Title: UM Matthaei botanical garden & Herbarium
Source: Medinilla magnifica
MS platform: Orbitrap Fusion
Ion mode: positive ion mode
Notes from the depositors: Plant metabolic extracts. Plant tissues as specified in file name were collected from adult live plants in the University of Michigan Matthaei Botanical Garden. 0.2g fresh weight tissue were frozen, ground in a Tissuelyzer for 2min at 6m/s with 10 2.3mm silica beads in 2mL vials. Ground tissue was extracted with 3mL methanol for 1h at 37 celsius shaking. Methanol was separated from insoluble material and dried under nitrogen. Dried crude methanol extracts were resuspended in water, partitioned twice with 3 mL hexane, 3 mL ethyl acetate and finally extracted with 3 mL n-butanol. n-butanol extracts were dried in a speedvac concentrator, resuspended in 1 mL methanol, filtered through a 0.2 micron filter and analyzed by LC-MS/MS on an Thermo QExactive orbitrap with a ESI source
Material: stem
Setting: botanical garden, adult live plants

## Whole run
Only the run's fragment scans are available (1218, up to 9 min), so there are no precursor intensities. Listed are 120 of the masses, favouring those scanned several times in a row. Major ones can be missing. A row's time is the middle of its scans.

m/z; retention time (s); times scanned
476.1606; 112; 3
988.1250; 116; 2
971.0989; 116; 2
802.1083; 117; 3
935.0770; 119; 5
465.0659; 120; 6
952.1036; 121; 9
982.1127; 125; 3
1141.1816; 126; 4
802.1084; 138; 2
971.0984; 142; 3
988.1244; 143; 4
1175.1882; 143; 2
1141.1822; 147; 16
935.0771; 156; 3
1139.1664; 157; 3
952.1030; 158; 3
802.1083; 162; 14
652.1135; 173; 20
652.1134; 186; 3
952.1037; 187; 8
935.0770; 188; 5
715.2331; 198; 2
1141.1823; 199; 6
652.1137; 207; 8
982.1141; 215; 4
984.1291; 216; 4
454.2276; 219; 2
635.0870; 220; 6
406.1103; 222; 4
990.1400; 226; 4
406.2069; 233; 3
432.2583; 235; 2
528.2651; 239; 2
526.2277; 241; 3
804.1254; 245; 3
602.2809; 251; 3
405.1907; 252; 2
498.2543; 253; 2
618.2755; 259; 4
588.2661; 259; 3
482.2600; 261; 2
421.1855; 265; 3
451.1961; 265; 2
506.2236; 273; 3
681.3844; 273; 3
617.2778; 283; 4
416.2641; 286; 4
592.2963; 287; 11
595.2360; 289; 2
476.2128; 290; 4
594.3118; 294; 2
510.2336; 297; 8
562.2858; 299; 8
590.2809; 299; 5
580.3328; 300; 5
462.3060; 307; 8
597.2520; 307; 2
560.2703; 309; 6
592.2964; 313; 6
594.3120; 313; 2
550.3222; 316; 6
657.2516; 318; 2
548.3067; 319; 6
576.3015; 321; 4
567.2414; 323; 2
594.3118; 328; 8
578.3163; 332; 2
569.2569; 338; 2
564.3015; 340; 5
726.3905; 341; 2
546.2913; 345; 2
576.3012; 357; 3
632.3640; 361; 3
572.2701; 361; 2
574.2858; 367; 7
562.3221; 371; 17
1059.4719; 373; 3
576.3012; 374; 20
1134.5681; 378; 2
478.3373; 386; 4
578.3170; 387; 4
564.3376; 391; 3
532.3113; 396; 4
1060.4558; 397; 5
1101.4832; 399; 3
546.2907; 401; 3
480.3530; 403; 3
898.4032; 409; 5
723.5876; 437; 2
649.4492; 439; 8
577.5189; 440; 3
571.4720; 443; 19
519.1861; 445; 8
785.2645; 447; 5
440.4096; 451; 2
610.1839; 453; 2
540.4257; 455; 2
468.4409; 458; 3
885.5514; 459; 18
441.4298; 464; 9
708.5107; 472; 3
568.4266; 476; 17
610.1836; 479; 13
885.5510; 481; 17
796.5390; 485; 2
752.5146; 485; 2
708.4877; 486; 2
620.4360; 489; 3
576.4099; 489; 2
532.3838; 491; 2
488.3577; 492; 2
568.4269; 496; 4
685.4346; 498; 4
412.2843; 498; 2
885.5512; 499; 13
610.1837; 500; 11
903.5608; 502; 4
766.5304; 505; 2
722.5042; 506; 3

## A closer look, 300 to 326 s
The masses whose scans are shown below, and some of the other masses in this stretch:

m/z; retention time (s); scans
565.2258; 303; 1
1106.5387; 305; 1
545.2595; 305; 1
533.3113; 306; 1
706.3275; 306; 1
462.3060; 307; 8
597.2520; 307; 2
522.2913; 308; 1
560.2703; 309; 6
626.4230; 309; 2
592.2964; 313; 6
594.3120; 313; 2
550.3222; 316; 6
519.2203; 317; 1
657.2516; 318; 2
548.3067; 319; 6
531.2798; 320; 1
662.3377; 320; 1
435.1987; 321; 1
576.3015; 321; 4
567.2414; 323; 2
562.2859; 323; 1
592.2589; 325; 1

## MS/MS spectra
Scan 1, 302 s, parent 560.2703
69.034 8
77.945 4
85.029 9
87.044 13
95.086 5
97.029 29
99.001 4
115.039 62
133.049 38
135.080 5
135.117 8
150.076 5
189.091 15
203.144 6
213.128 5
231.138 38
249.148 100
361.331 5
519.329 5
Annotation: Likely formula C26H38O12 ([M+NH4]+, ion C26H42NO12+). Estimated probability 0.99.
Assigned peaks:
  69.034 = C4H5O+
  85.029 = C4H5O2+
  87.044 = C4H7O2+
  95.086 = C7H11+
  97.029 = C5H5O2+
  115.039 = C5H7O3+
  133.049 = C5H9O4+
  135.080 = C9H11O+
  135.117 = C10H15+
  150.076 = C5H12NO4+
  189.091 = C12H13O2+
  203.144 = C14H19O+
  213.128 = C15H17O+
  231.138 = C15H19O2+
  249.148 = C15H21O3+

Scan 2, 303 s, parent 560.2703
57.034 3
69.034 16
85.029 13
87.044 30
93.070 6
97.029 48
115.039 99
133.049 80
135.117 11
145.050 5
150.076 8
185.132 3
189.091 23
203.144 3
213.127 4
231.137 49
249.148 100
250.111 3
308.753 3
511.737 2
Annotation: Likely formula C26H38O12 ([M+NH4]+, ion C26H42NO12+). Estimated probability 0.99.
Assigned peaks:
  69.034 = C4H5O+
  85.029 = C4H5O2+
  87.044 = C4H7O2+
  93.070 = C7H9+
  97.029 = C5H5O2+
  115.039 = C5H7O3+
  133.049 = C5H9O4+
  135.117 = C10H15+
  145.050 = C6H9O4+
  150.076 = C5H12NO4+
  189.091 = C12H13O2+
  231.137 = C15H19O2+
  249.148 = C15H21O3+

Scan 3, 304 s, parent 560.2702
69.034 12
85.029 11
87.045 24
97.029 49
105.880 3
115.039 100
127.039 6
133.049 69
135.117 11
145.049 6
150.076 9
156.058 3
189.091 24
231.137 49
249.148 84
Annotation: Likely formula C26H38O12 ([M+NH4]+, ion C26H42NO12+). Estimated probability 0.99.
Assigned peaks:
  69.034 = C4H5O+
  85.029 = C4H5O2+
  87.045 = C4H7O2+
  97.029 = C5H5O2+
  115.039 = C5H7O3+
  127.039 = C6H7O3+
  133.049 = C5H9O4+
  135.117 = C10H15+
  145.049 = C6H9O4+
  150.076 = C5H12NO4+
  189.091 = C12H13O2+
  231.137 = C15H19O2+
  249.148 = C15H21O3+

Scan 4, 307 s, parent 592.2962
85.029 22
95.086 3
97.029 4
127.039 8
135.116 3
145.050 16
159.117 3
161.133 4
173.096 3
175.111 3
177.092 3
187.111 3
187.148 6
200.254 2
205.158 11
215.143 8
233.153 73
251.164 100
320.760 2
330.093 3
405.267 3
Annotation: Likely formula C27H42O13 ([M+NH4]+, ion C27H46NO13+). Estimated probability 0.96.
Assigned peaks:
  85.029 = C4H5O2+
  97.029 = C5H5O2+
  127.039 = C6H7O3+
  145.050 = C6H9O4+
  161.133 = C12H17+
  187.148 = C14H19+
  205.158 = C14H21O+
  215.143 = C15H19O+
  233.153 = C15H21O2+
  251.164 = C15H23O3+

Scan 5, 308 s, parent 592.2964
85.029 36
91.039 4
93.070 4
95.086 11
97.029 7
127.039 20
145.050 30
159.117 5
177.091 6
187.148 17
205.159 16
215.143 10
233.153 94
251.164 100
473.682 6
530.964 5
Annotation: Likely formula C27H42O13 ([M+NH4]+, ion C27H46NO13+). Estimated probability 0.97.
Assigned peaks:
  85.029 = C4H5O2+
  93.070 = C7H9+
  95.086 = C7H11+
  97.029 = C5H5O2+
  127.039 = C6H7O3+
  145.050 = C6H9O4+
  159.117 = C12H15+
  177.091 = C11H13O2+
  187.148 = C14H19+
  205.159 = C14H21O+
  215.143 = C15H19O+
  233.153 = C15H21O2+
  251.164 = C15H23O3+

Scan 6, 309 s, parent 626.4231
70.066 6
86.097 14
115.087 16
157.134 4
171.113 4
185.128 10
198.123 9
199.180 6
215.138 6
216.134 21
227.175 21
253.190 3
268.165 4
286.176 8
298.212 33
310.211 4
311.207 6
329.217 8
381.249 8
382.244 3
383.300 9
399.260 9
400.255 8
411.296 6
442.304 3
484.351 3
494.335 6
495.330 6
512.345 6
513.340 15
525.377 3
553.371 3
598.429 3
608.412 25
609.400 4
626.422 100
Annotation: Likely formula C30H55N7O7 ([M+H]+, ion C30H56N7O7+). Estimated probability 0.94. Likely class: Carboxylic acids and derivatives.
Assigned peaks:
  70.066 = C4H8N+
  86.097 = C5H12N+
  115.087 = C5H11N2O+
  157.134 = C8H17N2O+
  171.113 = C8H15N2O2+
  185.128 = C9H17N2O2+
  198.123 = C9H16N3O2+
  199.180 = C11H23N2O+
  215.138 = C10H19N2O3+
  216.134 = C9H18N3O3+
  227.175 = C12H23N2O2+
  253.190 = C14H25N2O2+
  268.165 = C13H22N3O3+
  286.176 = C13H24N3O4+
  298.212 = C15H28N3O3+
  381.249 = C19H33N4O4+
  382.244 = C18H32N5O4+
  399.260 = C19H35N4O5+
  400.255 = C18H34N5O5+
  411.296 = C21H39N4O4+
  442.304 = C21H40N5O5+
  484.351 = C24H46N5O5+
  494.335 = C25H44N5O5+
  512.345 = C25H46N5O6+
  513.340 = C24H45N6O6+
  525.377 = C26H49N6O5+
  553.371 = C27H49N6O6+ loss of C3H7NO
  598.429 = C29H56N7O6+ loss of CO
  608.412 = C30H54N7O6+ loss of H2O
  609.400 = C30H53N6O7+ loss of NH3
  626.422 = C30H56N7O7+ (precursor)

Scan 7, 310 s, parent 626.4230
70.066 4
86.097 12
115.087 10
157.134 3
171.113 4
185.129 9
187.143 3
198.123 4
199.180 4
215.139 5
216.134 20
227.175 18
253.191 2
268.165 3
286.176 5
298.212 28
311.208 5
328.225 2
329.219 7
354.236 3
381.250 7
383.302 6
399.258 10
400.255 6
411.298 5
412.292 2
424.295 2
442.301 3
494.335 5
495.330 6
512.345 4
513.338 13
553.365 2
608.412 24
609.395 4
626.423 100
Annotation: Likely formula C30H55N7O7 ([M+H]+, ion C30H56N7O7+). Estimated probability 0.94.
Assigned peaks:
  70.066 = C4H8N+
  86.097 = C5H12N+
  115.087 = C5H11N2O+
  157.134 = C8H17N2O+
  171.113 = C8H15N2O2+
  185.129 = C9H17N2O2+
  198.123 = C9H16N3O2+
  199.180 = C11H23N2O+
  215.139 = C10H19N2O3+
  216.134 = C9H18N3O3+
  227.175 = C12H23N2O2+
  253.191 = C14H25N2O2+
  268.165 = C13H22N3O3+
  329.219 = C15H29N4O4+
  381.250 = C19H33N4O4+
  383.302 = C20H39N4O3+
  399.258 = C14H35N6O7+
  400.255 = C18H34N5O5+
  411.298 = C21H39N4O4+
  412.292 = C20H38N5O4+
  494.335 = C25H44N5O5+
  512.345 = C25H46N5O6+
  513.338 = C24H45N6O6+
  608.412 = C30H54N7O6+ loss of H2O
  609.395 = C30H53N6O7+ loss of NH3
  626.423 = C30H56N7O7+ (precursor)

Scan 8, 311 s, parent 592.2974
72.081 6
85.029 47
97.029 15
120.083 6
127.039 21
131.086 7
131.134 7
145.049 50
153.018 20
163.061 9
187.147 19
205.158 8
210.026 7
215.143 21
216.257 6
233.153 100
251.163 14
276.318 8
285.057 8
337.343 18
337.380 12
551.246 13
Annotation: Likely formula C27H42O13 ([M+NH4]+, ion C27H46NO13+). Estimated probability 0.95.
Assigned peaks:
  85.029 = C4H5O2+
  97.029 = C5H5O2+
  127.039 = C6H7O3+
  131.086 = C10H11+
  145.049 = C6H9O4+
  153.018 = C7H5O4+
  163.061 = C6H11O5+
  187.147 = C14H19+
  205.158 = C14H21O+
  215.143 = C15H19O+
  233.153 = C15H21O2+
  251.163 = C15H23O3+

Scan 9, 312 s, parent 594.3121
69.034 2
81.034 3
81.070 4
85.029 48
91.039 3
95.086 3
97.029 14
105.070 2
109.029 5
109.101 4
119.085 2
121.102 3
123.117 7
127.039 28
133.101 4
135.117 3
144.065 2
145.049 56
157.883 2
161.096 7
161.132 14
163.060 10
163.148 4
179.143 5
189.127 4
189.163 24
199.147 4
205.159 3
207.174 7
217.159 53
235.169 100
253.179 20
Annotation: Likely formula C27H44O13 ([M+NH4]+, ion C27H48NO13+). Estimated probability 0.98.
Assigned peaks:
  81.070 = C6H9+
  85.029 = C4H5O2+
  97.029 = C5H5O2+
  109.029 = C6H5O2+
  123.117 = C9H15+
  127.039 = C6H7O3+
  145.049 = C6H9O4+
  161.096 = C11H13O+
  161.132 = C12H17+
  163.060 = C6H11O5+
  179.143 = C12H19O+
  189.163 = C14H21+
  207.174 = C14H23O+
  217.159 = C15H21O+
  235.169 = C15H23O2+
  253.179 = C15H25O3+

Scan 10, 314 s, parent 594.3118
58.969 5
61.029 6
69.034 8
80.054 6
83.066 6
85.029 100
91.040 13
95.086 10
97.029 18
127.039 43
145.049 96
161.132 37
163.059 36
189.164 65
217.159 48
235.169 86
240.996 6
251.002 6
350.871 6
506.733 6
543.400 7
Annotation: Likely formula C27H44O13 ([M+NH4]+, ion C27H48NO13+). Estimated probability 0.98.
Assigned peaks:
  61.029 = C2H5O2+
  69.034 = C4H5O+
  85.029 = C4H5O2+
  91.040 = C3H7O3+
  95.086 = C7H11+
  97.029 = C5H5O2+
  127.039 = C6H7O3+
  145.049 = C6H9O4+
  161.132 = C12H17+
  163.059 = C6H11O5+
  189.164 = C14H21+
  217.159 = C15H21O+
  235.169 = C15H23O2+

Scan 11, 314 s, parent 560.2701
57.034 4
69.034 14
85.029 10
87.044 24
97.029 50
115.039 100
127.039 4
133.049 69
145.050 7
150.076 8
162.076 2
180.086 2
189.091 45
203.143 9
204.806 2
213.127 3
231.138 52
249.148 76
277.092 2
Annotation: Likely formula C26H38O12 ([M+NH4]+, ion C26H42NO12+). Estimated probability 0.99.
Assigned peaks:
  57.034 = C3H5O+
  69.034 = C4H5O+
  85.029 = C4H5O2+
  87.044 = C4H7O2+
  97.029 = C5H5O2+
  115.039 = C5H7O3+
  133.049 = C5H9O4+
  145.050 = C6H9O4+
  150.076 = C5H12NO4+
  189.091 = C12H13O2+
  203.143 = C14H19O+
  231.138 = C15H19O2+
  249.148 = C15H21O3+

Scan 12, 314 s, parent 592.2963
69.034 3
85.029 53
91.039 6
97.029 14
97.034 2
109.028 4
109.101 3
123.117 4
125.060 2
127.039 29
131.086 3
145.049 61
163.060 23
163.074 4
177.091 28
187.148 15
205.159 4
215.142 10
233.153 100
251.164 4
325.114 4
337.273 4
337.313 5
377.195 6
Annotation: Likely formula C27H42O13 ([M+NH4]+, ion C27H46NO13+). Estimated probability 0.97. Likely class: Prenol lipids.
Assigned peaks:
  85.029 = C4H5O2+
  91.039 = C3H7O3+
  97.029 = C5H5O2+
  123.117 = C9H15+
  127.039 = C6H7O3+
  145.049 = C6H9O4+
  163.060 = C6H11O5+
  177.091 = C11H13O2+
  187.148 = C14H19+
  215.142 = C15H19O+
  233.153 = C15H21O2+
  251.164 = C15H23O3+

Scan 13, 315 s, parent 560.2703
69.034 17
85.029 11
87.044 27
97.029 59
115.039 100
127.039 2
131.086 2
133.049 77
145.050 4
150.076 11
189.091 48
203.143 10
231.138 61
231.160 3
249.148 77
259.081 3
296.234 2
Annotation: Likely formula C26H38O12 ([M+NH4]+, ion C26H42NO12+). Estimated probability 0.99.
Assigned peaks:
  69.034 = C4H5O+
  85.029 = C4H5O2+
  87.044 = C4H7O2+
  97.029 = C5H5O2+
  115.039 = C5H7O3+
  133.049 = C5H9O4+
  145.050 = C6H9O4+
  150.076 = C5H12NO4+
  189.091 = C12H13O2+
  203.143 = C14H19O+
  231.138 = C15H19O2+
  249.148 = C15H21O3+

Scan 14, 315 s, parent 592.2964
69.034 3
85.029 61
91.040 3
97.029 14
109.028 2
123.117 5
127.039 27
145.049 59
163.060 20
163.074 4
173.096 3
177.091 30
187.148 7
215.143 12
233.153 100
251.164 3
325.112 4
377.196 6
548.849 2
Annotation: Likely formula C27H42O13 ([M+NH4]+, ion C27H46NO13+). Estimated probability 0.98.
Assigned peaks:
  85.029 = C4H5O2+
  97.029 = C5H5O2+
  123.117 = C9H15+
  127.039 = C6H7O3+
  145.049 = C6H9O4+
  163.060 = C6H11O5+
  177.091 = C11H13O2+
  187.148 = C14H19+
  215.143 = C15H19O+
  233.153 = C15H21O2+
  325.112 = C12H21O10+

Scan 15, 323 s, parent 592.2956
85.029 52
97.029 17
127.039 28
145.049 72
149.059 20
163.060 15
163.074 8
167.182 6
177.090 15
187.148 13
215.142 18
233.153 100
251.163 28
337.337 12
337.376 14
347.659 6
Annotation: Likely formula C27H42O13 ([M+NH4]+, ion C27H46NO13+). Estimated probability 0.98.
Assigned peaks:
  85.029 = C4H5O2+
  97.029 = C5H5O2+
  127.039 = C6H7O3+
  145.049 = C6H9O4+
  149.059 = C9H9O2+
  163.060 = C6H11O5+
  187.148 = C14H19+
  215.142 = C15H19O+
  233.153 = C15H21O2+
  251.163 = C15H23O3+

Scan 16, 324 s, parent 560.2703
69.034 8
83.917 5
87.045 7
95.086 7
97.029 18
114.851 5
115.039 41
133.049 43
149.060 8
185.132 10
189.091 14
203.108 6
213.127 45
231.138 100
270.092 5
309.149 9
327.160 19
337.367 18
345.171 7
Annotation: Likely formula C26H38O12 ([M+NH4]+, ion C26H42NO12+). Estimated probability 0.83.
Candidates for C26H38O12 [M+NH4]+, with the chance of each:
  Sarcaglaboside E, CC1=CCCC(COC2OC(COC3OCC(O)(CO)C3O)C(O)C(O)C2O)=CCC2=C(C)C(=O)OC2C1, p=17%
  not listed, p=83%
Assigned peaks:
  69.034 = C4H5O+
  87.045 = C4H7O2+
  95.086 = C7H11+
  97.029 = C5H5O2+
  115.039 = C5H7O3+
  133.049 = C5H9O4+
  149.060 = C9H9O2+
  185.132 = C14H17+
  189.091 = C12H13O2+
  203.108 = C13H15O2+
  213.127 = C15H17O+
  231.138 = C15H19O2+
  270.092 = C19H12NO+

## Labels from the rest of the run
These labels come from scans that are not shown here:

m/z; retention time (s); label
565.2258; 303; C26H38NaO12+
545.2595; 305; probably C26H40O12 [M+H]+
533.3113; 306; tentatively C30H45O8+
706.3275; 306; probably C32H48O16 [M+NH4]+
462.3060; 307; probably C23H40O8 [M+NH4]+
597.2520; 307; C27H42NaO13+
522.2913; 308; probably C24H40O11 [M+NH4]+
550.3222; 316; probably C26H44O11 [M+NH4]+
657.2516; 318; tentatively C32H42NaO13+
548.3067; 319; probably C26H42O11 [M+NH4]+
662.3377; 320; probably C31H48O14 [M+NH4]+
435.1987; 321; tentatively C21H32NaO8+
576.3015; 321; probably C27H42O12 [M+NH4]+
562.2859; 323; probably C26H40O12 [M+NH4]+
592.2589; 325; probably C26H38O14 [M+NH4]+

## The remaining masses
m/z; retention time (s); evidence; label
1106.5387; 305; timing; probably [2M+NH4]+ of the molecule that gives 545.2595 (C26H40O12)
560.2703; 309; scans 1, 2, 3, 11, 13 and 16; probably C26H38O12 [M+NH4]+
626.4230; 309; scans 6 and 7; probably C30H55N7O7 [M+H]+
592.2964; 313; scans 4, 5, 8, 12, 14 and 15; probably C27H42O13 [M+NH4]+
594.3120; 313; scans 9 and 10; probably C27H44O13 [M+NH4]+
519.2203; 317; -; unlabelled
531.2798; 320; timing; probably [M+H]+ of the molecule that gives 548.3067 (C26H42O11)
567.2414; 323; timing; probably [M+Na]+ of the molecule that gives 562.2859 (C26H40O12)

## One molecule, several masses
- At 305 s, 2 masses probably come from one molecule, C26H40O12: 545.2595 [M+H]+ and 1106.5387 [2M+NH4]+.
- At 319 s, 2 masses probably come from one molecule, C26H42O11: 548.3067 [M+NH4]+ and 531.2798 [M+H]+.
- At 323 s, 2 masses probably come from one molecule, C26H40O12: 562.2859 [M+NH4]+ and 567.2414 [M+Na]+.